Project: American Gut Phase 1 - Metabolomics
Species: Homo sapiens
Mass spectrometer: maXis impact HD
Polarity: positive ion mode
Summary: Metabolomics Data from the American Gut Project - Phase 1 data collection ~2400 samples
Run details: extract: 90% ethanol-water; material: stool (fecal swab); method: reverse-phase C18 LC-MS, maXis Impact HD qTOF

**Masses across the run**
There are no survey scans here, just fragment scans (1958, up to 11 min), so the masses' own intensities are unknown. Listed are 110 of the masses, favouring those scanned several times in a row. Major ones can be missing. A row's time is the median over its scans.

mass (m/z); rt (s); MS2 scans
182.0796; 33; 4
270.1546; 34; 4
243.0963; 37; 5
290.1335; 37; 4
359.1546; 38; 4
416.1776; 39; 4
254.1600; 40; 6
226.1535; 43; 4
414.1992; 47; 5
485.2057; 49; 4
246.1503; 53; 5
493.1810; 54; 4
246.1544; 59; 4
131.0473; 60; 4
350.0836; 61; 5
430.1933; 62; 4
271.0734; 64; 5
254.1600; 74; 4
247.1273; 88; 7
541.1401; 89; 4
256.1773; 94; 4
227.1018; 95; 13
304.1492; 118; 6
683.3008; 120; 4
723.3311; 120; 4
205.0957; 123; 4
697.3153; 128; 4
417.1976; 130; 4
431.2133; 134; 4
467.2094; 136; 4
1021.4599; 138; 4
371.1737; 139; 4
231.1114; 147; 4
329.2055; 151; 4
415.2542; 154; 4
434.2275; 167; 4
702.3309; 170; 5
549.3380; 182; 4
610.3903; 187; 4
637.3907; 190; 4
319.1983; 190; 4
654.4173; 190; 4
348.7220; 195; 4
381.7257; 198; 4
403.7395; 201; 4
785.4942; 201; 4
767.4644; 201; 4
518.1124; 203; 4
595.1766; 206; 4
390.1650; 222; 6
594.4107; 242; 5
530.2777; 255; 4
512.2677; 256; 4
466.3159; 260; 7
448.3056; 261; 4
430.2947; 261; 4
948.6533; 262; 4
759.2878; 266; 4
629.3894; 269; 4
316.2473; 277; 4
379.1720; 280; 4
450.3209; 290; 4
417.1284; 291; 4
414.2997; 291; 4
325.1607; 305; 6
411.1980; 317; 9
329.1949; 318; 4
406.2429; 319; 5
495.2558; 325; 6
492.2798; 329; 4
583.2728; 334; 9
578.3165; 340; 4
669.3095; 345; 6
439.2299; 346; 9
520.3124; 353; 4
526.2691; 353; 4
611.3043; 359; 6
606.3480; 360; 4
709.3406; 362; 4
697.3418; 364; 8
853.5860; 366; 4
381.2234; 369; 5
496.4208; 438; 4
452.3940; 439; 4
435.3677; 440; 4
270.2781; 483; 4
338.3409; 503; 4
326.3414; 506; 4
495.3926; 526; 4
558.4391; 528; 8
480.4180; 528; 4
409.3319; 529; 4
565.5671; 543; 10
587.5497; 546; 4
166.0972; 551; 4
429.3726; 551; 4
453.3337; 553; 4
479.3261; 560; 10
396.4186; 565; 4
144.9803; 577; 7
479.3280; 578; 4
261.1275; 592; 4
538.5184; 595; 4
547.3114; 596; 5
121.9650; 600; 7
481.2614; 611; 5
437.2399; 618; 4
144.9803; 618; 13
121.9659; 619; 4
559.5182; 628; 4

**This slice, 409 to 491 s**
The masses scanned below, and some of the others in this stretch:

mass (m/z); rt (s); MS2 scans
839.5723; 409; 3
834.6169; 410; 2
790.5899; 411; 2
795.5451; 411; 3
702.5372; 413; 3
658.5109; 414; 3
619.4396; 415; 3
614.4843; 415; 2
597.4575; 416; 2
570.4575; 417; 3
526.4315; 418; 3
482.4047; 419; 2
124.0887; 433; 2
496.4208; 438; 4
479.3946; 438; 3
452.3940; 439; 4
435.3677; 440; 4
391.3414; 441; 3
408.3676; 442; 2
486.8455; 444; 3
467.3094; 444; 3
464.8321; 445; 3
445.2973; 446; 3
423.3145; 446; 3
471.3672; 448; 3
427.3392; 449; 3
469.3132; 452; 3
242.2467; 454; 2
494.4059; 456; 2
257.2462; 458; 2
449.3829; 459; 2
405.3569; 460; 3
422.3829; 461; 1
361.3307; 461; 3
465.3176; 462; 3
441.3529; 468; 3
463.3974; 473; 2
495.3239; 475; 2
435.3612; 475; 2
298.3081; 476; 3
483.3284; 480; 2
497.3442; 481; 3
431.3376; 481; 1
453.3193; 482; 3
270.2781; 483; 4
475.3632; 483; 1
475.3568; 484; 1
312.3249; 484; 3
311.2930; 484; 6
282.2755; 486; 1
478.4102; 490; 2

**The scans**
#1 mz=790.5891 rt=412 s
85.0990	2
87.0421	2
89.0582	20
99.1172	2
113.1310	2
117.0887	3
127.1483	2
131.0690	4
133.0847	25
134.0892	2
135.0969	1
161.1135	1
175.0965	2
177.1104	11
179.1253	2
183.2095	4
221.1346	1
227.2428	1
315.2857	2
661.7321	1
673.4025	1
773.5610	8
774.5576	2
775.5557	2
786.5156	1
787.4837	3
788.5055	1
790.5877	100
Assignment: C39H84NO14+; most likely C39H80O14 as [M+NH4]+. No structure assigned.
Peak formulas, by exact mass:
85.0990 = C6H13+
87.0421 = C4H7O2+
89.0582 = C4H9O2+
99.1172 = C7H15+
113.1310 = C8H17+
117.0887 = C6H13O2+
127.1483 = C9H19+
131.0690 = C6H11O3+
133.0847 = C6H13O3+
175.0965 = C8H15O4+
177.1104 = C8H17O4+
179.1253 = C8H19O4+
183.2095 = C13H27+
221.1346 = C10H21O5+
315.2857 = C19H39O3+
773.5610 = C39H81O14+ (loss of NH3)
774.5576 = C38H80NO14+ (loss of CH4)
790.5877 = C39H84NO14+ precursor
Candidates for C39H80O14 [M+NH4]+, with the chance of each:
37% CCCCCCCCCCCCCOCCOCCOCCOCCOCCOCCOCCOCCOCCOCCOCCOCCOCCO
6% CC(C)CCCCCCCCCCOCCOCCOCCOCCOCCOCCOCCOCCOCCOCCOCCOCCOCCO
57% not listed

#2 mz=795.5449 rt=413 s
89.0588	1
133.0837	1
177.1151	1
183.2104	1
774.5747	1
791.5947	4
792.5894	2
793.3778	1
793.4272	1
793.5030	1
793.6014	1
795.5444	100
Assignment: Elutes with scan 1, and the two masses fit one molecule, C39H80O14, as [M+NH4]+ there and [M+Na]+ here. That would make the ion C39H80NaO14+.

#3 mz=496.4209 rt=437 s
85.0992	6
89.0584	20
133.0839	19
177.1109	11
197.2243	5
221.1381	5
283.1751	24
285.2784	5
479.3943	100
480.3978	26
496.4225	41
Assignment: [M+NH4]+ of C26H54O7; a weak lead is 3,6,9,12,15,18-Hexaoxadotriacontan-1-ol, CCCCCCCCCCCCCCOCCOCCOCCOCCOCCOCCO or something close to it.
Peak formulas, by exact mass:
85.0992 = C6H13+
197.2243 = C14H29+
283.1751 = C12H27O7+
479.3943 = C26H55O7+ (loss of NH3)
496.4225 = C26H58NO7+ precursor

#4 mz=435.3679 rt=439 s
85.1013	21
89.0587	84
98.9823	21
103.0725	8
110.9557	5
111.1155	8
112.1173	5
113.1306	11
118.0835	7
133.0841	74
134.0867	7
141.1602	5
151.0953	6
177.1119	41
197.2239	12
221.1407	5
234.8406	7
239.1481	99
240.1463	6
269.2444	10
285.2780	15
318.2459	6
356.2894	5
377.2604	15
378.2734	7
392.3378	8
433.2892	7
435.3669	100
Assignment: C24H51O6+; most likely C24H50O6 as [M+H]+. No structure assigned.
Peak formulas, by exact mass:
85.1013 = C6H13+
111.1155 = C8H15+
113.1306 = C8H17+
151.0953 = C6H15O4+
197.2239 = C14H29+
239.1481 = C10H23O6+ (loss of C14H28)
285.2780 = C18H37O2+ (loss of C6H14O4)
435.3669 = C24H51O6+ precursor
Candidates for C24H50O6 [M+H]+, with the chance of each:
47% CCCCCCCCCCCCCCOCCOCCOCCOCCOCCO
53% not listed

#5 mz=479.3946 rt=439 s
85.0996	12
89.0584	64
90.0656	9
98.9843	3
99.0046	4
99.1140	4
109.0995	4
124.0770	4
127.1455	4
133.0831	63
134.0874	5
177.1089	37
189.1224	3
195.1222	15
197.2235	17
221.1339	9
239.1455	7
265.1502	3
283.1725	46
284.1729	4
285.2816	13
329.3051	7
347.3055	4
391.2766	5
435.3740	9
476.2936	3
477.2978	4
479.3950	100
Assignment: Comes out with scan 3, and together they fit one molecule, C26H54O7, as [M+NH4]+ there and [M+H]+ here. The ion is then C26H55O7+.
Peak formulas, by exact mass:
85.0996 = C6H13+
109.0995 = C8H13+
127.1455 = C9H19+
177.1089 = C8H17O4+
195.1222 = C8H19O5+
197.2235 = C14H29+
239.1455 = C10H23O6+
283.1725 = C12H27O7+ (loss of C14H28)
329.3051 = C20H41O3+ (loss of C6H14O4)
479.3950 = C26H55O7+ precursor
Candidates for C26H54O7 [M+H]+, with the chance of each:
47% 3,6,9,12,15,18-Hexaoxadotriacontan-1-ol, CCCCCCCCCCCCCCOCCOCCOCCOCCOCCOCCO
53% not listed

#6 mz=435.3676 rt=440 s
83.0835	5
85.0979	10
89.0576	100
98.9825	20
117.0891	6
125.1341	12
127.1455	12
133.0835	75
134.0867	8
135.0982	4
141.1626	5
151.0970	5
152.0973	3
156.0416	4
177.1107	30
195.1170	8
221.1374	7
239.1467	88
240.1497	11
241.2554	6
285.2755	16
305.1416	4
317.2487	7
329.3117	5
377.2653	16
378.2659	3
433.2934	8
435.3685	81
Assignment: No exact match. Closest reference: Laureth-5, CCCCCCCCCCCCOCCOCCOCCOCCOCCO ([M+H]+ 407.3367), shifted by +28.0313 (+C2H4). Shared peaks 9, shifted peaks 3. Formula C24H50O6, [M+H]+. Treat the relationship as a lead only.
Peak formulas, by exact mass:
117.0891 = C6H13O2+
127.1455 = C9H19+
141.1626 = C10H21+
151.0970 = C6H15O4+
239.1467 = C10H23O6+ (loss of C14H28)
435.3685 = C24H51O6+ precursor

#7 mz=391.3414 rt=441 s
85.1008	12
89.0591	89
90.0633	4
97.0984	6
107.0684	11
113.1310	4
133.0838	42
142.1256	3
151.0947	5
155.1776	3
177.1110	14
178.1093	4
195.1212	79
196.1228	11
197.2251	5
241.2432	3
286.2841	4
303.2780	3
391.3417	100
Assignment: The ion is C22H47O5+.
Peak formulas, by exact mass:
85.1008 = C6H13+
107.0684 = C4H11O3+
113.1310 = C8H17+
151.0947 = C6H15O4+
195.1212 = C8H19O5+ (loss of C14H28)
197.2251 = C14H29+ (loss of C8H18O5)
391.3417 = C22H47O5+ precursor

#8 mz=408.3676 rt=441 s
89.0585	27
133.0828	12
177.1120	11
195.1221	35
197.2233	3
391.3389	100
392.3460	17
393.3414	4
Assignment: [M+NH4]+ of C22H46O5; a weak lead is 2-[2-[2-(2-tetradecoxyethoxy)ethoxy]ethoxy]ethanol, CCCCCCCCCCCCCCOCCOCCOCCOCCO or something close to it. Class: Organooxygen compounds.
Peak formulas, by exact mass:
195.1221 = C8H19O5+
391.3389 = C22H47O5+ (loss of NH3)

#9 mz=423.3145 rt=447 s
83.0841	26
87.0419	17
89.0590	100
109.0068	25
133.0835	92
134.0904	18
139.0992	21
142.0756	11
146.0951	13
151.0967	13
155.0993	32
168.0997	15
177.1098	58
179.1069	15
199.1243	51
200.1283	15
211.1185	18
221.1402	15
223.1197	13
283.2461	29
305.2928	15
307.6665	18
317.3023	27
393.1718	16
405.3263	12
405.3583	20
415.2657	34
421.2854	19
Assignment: By mass alone: 89.0590 C4H9O2+, 87.0419 C4H7O2+, 83.0841 C6H11+. Commonly read as 89.0590 (polyethylene glycol unit), though other structures fit. Formula: undetermined. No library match.

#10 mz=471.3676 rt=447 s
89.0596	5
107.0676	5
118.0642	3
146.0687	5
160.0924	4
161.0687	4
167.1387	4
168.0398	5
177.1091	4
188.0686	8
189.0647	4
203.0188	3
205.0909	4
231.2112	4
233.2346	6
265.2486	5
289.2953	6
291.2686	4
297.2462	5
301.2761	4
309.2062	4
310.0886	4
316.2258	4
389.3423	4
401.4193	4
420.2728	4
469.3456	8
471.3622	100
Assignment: Best ion formula, uncertain: C27H51O6+. This scan alone may not settle the call.

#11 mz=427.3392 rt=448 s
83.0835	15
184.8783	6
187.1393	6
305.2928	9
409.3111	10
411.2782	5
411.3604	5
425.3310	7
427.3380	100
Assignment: Best ion formula, uncertain: C23H48NaO5+. This ion alone may not settle the call.

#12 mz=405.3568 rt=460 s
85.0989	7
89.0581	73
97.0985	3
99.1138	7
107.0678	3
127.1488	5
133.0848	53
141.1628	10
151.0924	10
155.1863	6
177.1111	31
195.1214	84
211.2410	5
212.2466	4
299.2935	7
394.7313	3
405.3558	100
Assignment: The ion is C23H49O5+. Class: Organooxygen compounds.
Peak formulas, by exact mass:
85.0989 = C6H13+
127.1488 = C9H19+
141.1628 = C10H21+
195.1214 = C8H19O5+
211.2410 = C15H31+ (loss of C8H18O5)
299.2935 = C19H39O2+ (loss of C4H10O3)
405.3558 = C23H49O5+ precursor

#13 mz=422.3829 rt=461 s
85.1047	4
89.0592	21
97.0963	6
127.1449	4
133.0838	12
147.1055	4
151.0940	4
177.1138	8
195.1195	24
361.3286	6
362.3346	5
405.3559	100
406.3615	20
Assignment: [M+NH4]+ of C23H48O5; a weak lead is 2-[2-[2-(2-pentadecoxyethoxy)ethoxy]ethoxy]ethanol, CCCCCCCCCCCCCCCOCCOCCOCCOCCO or something close to it.
Peak formulas, by exact mass:
195.1195 = C8H19O5+
361.3286 = C21H45O4+ (loss of C2H7NO)
405.3559 = C23H49O5+ (loss of NH3)

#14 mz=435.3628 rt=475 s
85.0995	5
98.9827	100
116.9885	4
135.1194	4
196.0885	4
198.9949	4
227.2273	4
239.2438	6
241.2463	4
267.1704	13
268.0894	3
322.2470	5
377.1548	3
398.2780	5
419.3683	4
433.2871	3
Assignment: C24H52O4P+; most likely C24H51O4P as [M+H]+. No structure assigned. Class: Organic phosphoric acids and derivatives.
Peak formulas, by exact mass:
85.0995 = C6H13+
98.9827 = H4O4P+
267.1704 = C12H28O4P+ (loss of C12H24)
Candidates for C24H51O4P [M+H]+, with the chance of each:
12% dodecyl dihexyl phosphate, CCCCCCCCCCCCOP(=O)(OCCCCCC)OCCCCCC
7% didodecyl hydrogen phosphate, CCCCCCCCCCCCOP(=O)(O)OCCCCCCCCCCCC
4% bis(10-methylundecyl) hydrogen phosphate, CC(C)CCCCCCCCCOP(=O)(O)OCCCCCCCCCC(C)C
4% Tris(2-ethylhexyl)phosphate, CCCCC(CC)COP(=O)(OCC(CC)CCCC)OCC(CC)CCCC
73% not listed

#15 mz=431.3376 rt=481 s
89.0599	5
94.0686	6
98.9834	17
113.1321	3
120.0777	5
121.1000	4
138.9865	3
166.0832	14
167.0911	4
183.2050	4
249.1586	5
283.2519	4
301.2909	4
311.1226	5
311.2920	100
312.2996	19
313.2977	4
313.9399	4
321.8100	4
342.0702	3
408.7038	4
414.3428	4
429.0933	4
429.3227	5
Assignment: [M+H]+ of C24H46O6; a weak lead is 2-[2-(2-octadecanoyloxyethoxy)ethoxy]acetic acid, CCCCCCCCCCCCCCCCCC(=O)OCCOCCOCC(=O)O or something close to it.
Peak formulas, by exact mass:
121.1000 = C9H13+
311.2920 = C20H39O2+ (loss of C4H8O4)

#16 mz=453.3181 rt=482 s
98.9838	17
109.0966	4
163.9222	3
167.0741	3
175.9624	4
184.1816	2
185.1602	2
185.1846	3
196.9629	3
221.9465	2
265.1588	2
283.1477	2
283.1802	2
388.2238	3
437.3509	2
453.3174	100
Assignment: Comes out with scan 15, and the two masses fit one molecule, C24H46O6, as [M+H]+ there and [M+Na]+ here. Going by this scan only: Best ion formula, uncertain: C26H45O6+. This scan alone may not settle the call.

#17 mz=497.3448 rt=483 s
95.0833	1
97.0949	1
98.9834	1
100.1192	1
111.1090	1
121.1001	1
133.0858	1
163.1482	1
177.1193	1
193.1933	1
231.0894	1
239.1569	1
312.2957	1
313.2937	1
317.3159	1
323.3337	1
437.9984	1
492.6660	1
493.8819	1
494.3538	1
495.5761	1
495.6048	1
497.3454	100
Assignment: Best ion formula, uncertain: C28H49O7+. This scan alone may not settle the call.

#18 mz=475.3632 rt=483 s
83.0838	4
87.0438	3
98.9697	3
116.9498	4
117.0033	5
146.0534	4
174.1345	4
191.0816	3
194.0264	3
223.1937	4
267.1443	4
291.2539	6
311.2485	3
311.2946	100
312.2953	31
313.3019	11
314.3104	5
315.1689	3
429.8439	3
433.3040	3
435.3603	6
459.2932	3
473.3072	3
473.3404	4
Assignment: Best ion formula, uncertain: C26H51O7+. This scan alone may not settle the call.
Peak formulas, by exact mass:
83.0838 = C6H11+
291.2539 = C16H35O4+ (loss of C10H16O3)
311.2946 = C20H39O2+ (loss of C6H12O5)

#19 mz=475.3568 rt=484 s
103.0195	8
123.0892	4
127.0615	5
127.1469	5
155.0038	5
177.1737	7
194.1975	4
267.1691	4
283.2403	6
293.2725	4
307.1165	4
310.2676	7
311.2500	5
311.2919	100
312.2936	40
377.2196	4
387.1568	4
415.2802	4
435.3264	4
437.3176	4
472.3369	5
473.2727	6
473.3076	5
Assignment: Best ion formula, uncertain: C26H51O7+. This scan alone may not settle the call.
Peak formulas, by exact mass:
127.1469 = C9H19+
311.2919 = C20H39O2+ (loss of C6H12O5)

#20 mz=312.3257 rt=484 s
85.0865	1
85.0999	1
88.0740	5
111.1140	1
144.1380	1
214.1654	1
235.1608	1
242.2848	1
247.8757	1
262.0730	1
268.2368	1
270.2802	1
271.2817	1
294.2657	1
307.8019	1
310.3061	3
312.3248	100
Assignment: Best ion formula, uncertain: C20H42NO+.
Peak formulas, by exact mass:
85.0999 = C6H13+
88.0740 = C4H10NO+
144.1380 = C8H18NO+ (loss of C12H24)
242.2848 = C16H36N+ (loss of C4H6O)
270.2802 = C17H36NO+ (loss of C3H6)
312.3248 = C20H42NO+ precursor
Candidates for C20H41NO [M+H]+, with the chance of each:
11% 4-hexadecylmorpholine, CCCCCCCCCCCCCCCCN1CCOCC1
5% Icosanamide, CCCCCCCCCCCCCCCCCCCC(N)=O
4% N-hexadecyl-2-methylpropanamide, CCCCCCCCCCCCCCCCNC(=O)C(C)C
80% not listed

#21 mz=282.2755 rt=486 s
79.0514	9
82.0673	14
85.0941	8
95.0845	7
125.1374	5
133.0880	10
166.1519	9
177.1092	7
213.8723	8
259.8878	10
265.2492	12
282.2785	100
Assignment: Best ion formula, uncertain: C18H36NO+. This scan alone may not settle the call.

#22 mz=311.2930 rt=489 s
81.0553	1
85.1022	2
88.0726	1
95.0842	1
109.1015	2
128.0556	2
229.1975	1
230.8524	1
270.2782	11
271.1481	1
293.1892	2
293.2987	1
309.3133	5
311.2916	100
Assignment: Best ion formula, uncertain: C20H39O2+. This scan alone may not settle the call.

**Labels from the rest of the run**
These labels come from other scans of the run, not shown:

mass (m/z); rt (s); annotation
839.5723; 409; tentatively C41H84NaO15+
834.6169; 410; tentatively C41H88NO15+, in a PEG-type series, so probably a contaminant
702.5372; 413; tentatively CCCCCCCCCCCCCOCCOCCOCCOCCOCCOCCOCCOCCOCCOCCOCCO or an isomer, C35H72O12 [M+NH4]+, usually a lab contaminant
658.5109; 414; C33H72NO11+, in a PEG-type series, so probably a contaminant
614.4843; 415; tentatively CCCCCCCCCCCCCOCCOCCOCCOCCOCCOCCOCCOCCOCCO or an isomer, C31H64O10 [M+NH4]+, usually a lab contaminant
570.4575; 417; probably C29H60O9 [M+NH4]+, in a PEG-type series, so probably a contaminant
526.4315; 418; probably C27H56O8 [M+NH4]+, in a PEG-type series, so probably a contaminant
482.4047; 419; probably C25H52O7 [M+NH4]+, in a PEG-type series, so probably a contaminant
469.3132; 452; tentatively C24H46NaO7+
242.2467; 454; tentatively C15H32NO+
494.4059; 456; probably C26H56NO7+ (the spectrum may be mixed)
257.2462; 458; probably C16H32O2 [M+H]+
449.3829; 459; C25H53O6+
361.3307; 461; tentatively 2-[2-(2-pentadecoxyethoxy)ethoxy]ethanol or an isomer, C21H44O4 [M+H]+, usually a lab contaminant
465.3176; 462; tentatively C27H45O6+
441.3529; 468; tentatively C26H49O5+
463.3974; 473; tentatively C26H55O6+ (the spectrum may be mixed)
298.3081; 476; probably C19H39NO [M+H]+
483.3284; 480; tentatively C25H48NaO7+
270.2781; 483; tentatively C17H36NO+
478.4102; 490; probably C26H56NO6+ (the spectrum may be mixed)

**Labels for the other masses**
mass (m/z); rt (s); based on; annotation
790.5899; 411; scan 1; probably C39H80O14 [M+NH4]+, in a PEG-type series, so probably a contaminant
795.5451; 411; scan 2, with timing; probably [M+Na]+ of the molecule that gives 790.5899 (C39H80O14), in a PEG-type series, so probably a contaminant
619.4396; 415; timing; probably [M+Na]+ of the molecule that gives 614.4843 (tentatively CCCCCCCCCCCCCOCCOCCOCCOCCOCCOCCOCCOCCOCCO or an isomer), usually a lab contaminant
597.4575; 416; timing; probably [M+H]+ of the molecule that gives 614.4843 (tentatively CCCCCCCCCCCCCOCCOCCOCCOCCOCCOCCOCCOCCOCCO or an isomer), usually a lab contaminant
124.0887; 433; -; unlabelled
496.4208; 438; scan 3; tentatively 3,6,9,12,15,18-Hexaoxadotriacontan-1-ol or an isomer, C26H54O7 [M+NH4]+, usually a lab contaminant
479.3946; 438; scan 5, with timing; probably [M+H]+ of the molecule that gives 496.4208 (tentatively 3,6,9,12,15,18-Hexaoxadotriacontan-1-ol or an isomer), usually a lab contaminant
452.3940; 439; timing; probably [M+NH4]+ of the molecule that gives 435.3677 (C24H50O6)
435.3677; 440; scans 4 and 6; probably C24H50O6 [M+H]+
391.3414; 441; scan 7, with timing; probably [M+H]+ of the molecule that gives 408.3676 (C22H46O5), usually a lab contaminant
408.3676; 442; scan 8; tentatively 2-[2-[2-(2-tetradecoxyethoxy)ethoxy]ethoxy]ethanol or an isomer, C22H46O5 [M+NH4]+, usually a lab contaminant
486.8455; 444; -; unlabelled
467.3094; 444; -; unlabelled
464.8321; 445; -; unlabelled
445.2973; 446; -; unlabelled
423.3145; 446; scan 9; unlabelled
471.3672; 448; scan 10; tentatively C27H51O6+
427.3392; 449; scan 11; tentatively C23H48NaO5+
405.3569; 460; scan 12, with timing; probably [M+H]+ of the molecule that gives 422.3829 (C23H48O5), usually a lab contaminant
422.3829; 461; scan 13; tentatively 2-[2-[2-(2-pentadecoxyethoxy)ethoxy]ethoxy]ethanol or an isomer, C23H48O5 [M+NH4]+, usually a lab contaminant
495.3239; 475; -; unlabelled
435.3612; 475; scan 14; probably C24H51O4P [M+H]+
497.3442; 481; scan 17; tentatively C28H49O7+
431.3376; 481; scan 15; tentatively 2-[2-(2-octadecanoyloxyethoxy)ethoxy]acetic acid or an isomer, C24H46O6 [M+H]+, usually a lab contaminant
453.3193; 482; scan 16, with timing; tentatively C26H45O6+, though it may just be [M+Na]+ of the molecule that gives 431.3376 (C24H46O6), usually a lab contaminant
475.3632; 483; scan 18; tentatively C26H51O7+
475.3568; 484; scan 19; tentatively C26H51O7+
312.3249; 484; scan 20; tentatively C20H42NO+
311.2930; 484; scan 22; tentatively C20H39O2+
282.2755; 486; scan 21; tentatively C18H36NO+

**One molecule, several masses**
- At 411 s, 2 masses probably come from one molecule, C39H80O14, in a PEG-type series, so probably a contaminant: 790.5899 [M+NH4]+ and 795.5451 [M+Na]+.
- At 415 s, 3 masses probably come from one molecule, tentatively CCCCCCCCCCCCCOCCOCCOCCOCCOCCOCCOCCOCCOCCO or an isomer (C31H64O10), usually a lab contaminant: 614.4843 [M+NH4]+, 597.4575 [M+H]+ and 619.4396 [M+Na]+.
- At 438 s, 2 masses probably come from one molecule, tentatively 3,6,9,12,15,18-Hexaoxadotriacontan-1-ol or an isomer (C26H54O7), usually a lab contaminant: 496.4208 [M+NH4]+ and 479.3946 [M+H]+.
- At 440 s, 2 masses probably come from one molecule, C24H50O6: 435.3677 [M+H]+ and 452.3940 [M+NH4]+.
- At 442 s, 2 masses probably come from one molecule, tentatively 2-[2-[2-(2-tetradecoxyethoxy)ethoxy]ethoxy]ethanol or an isomer (C22H46O5), usually a lab contaminant: 408.3676 [M+NH4]+ and 391.3414 [M+H]+.
- At 461 s, 2 masses probably come from one molecule, tentatively 2-[2-[2-(2-pentadecoxyethoxy)ethoxy]ethoxy]ethanol or an isomer (C23H48O5), usually a lab contaminant: 422.3829 [M+NH4]+ and 405.3569 [M+H]+.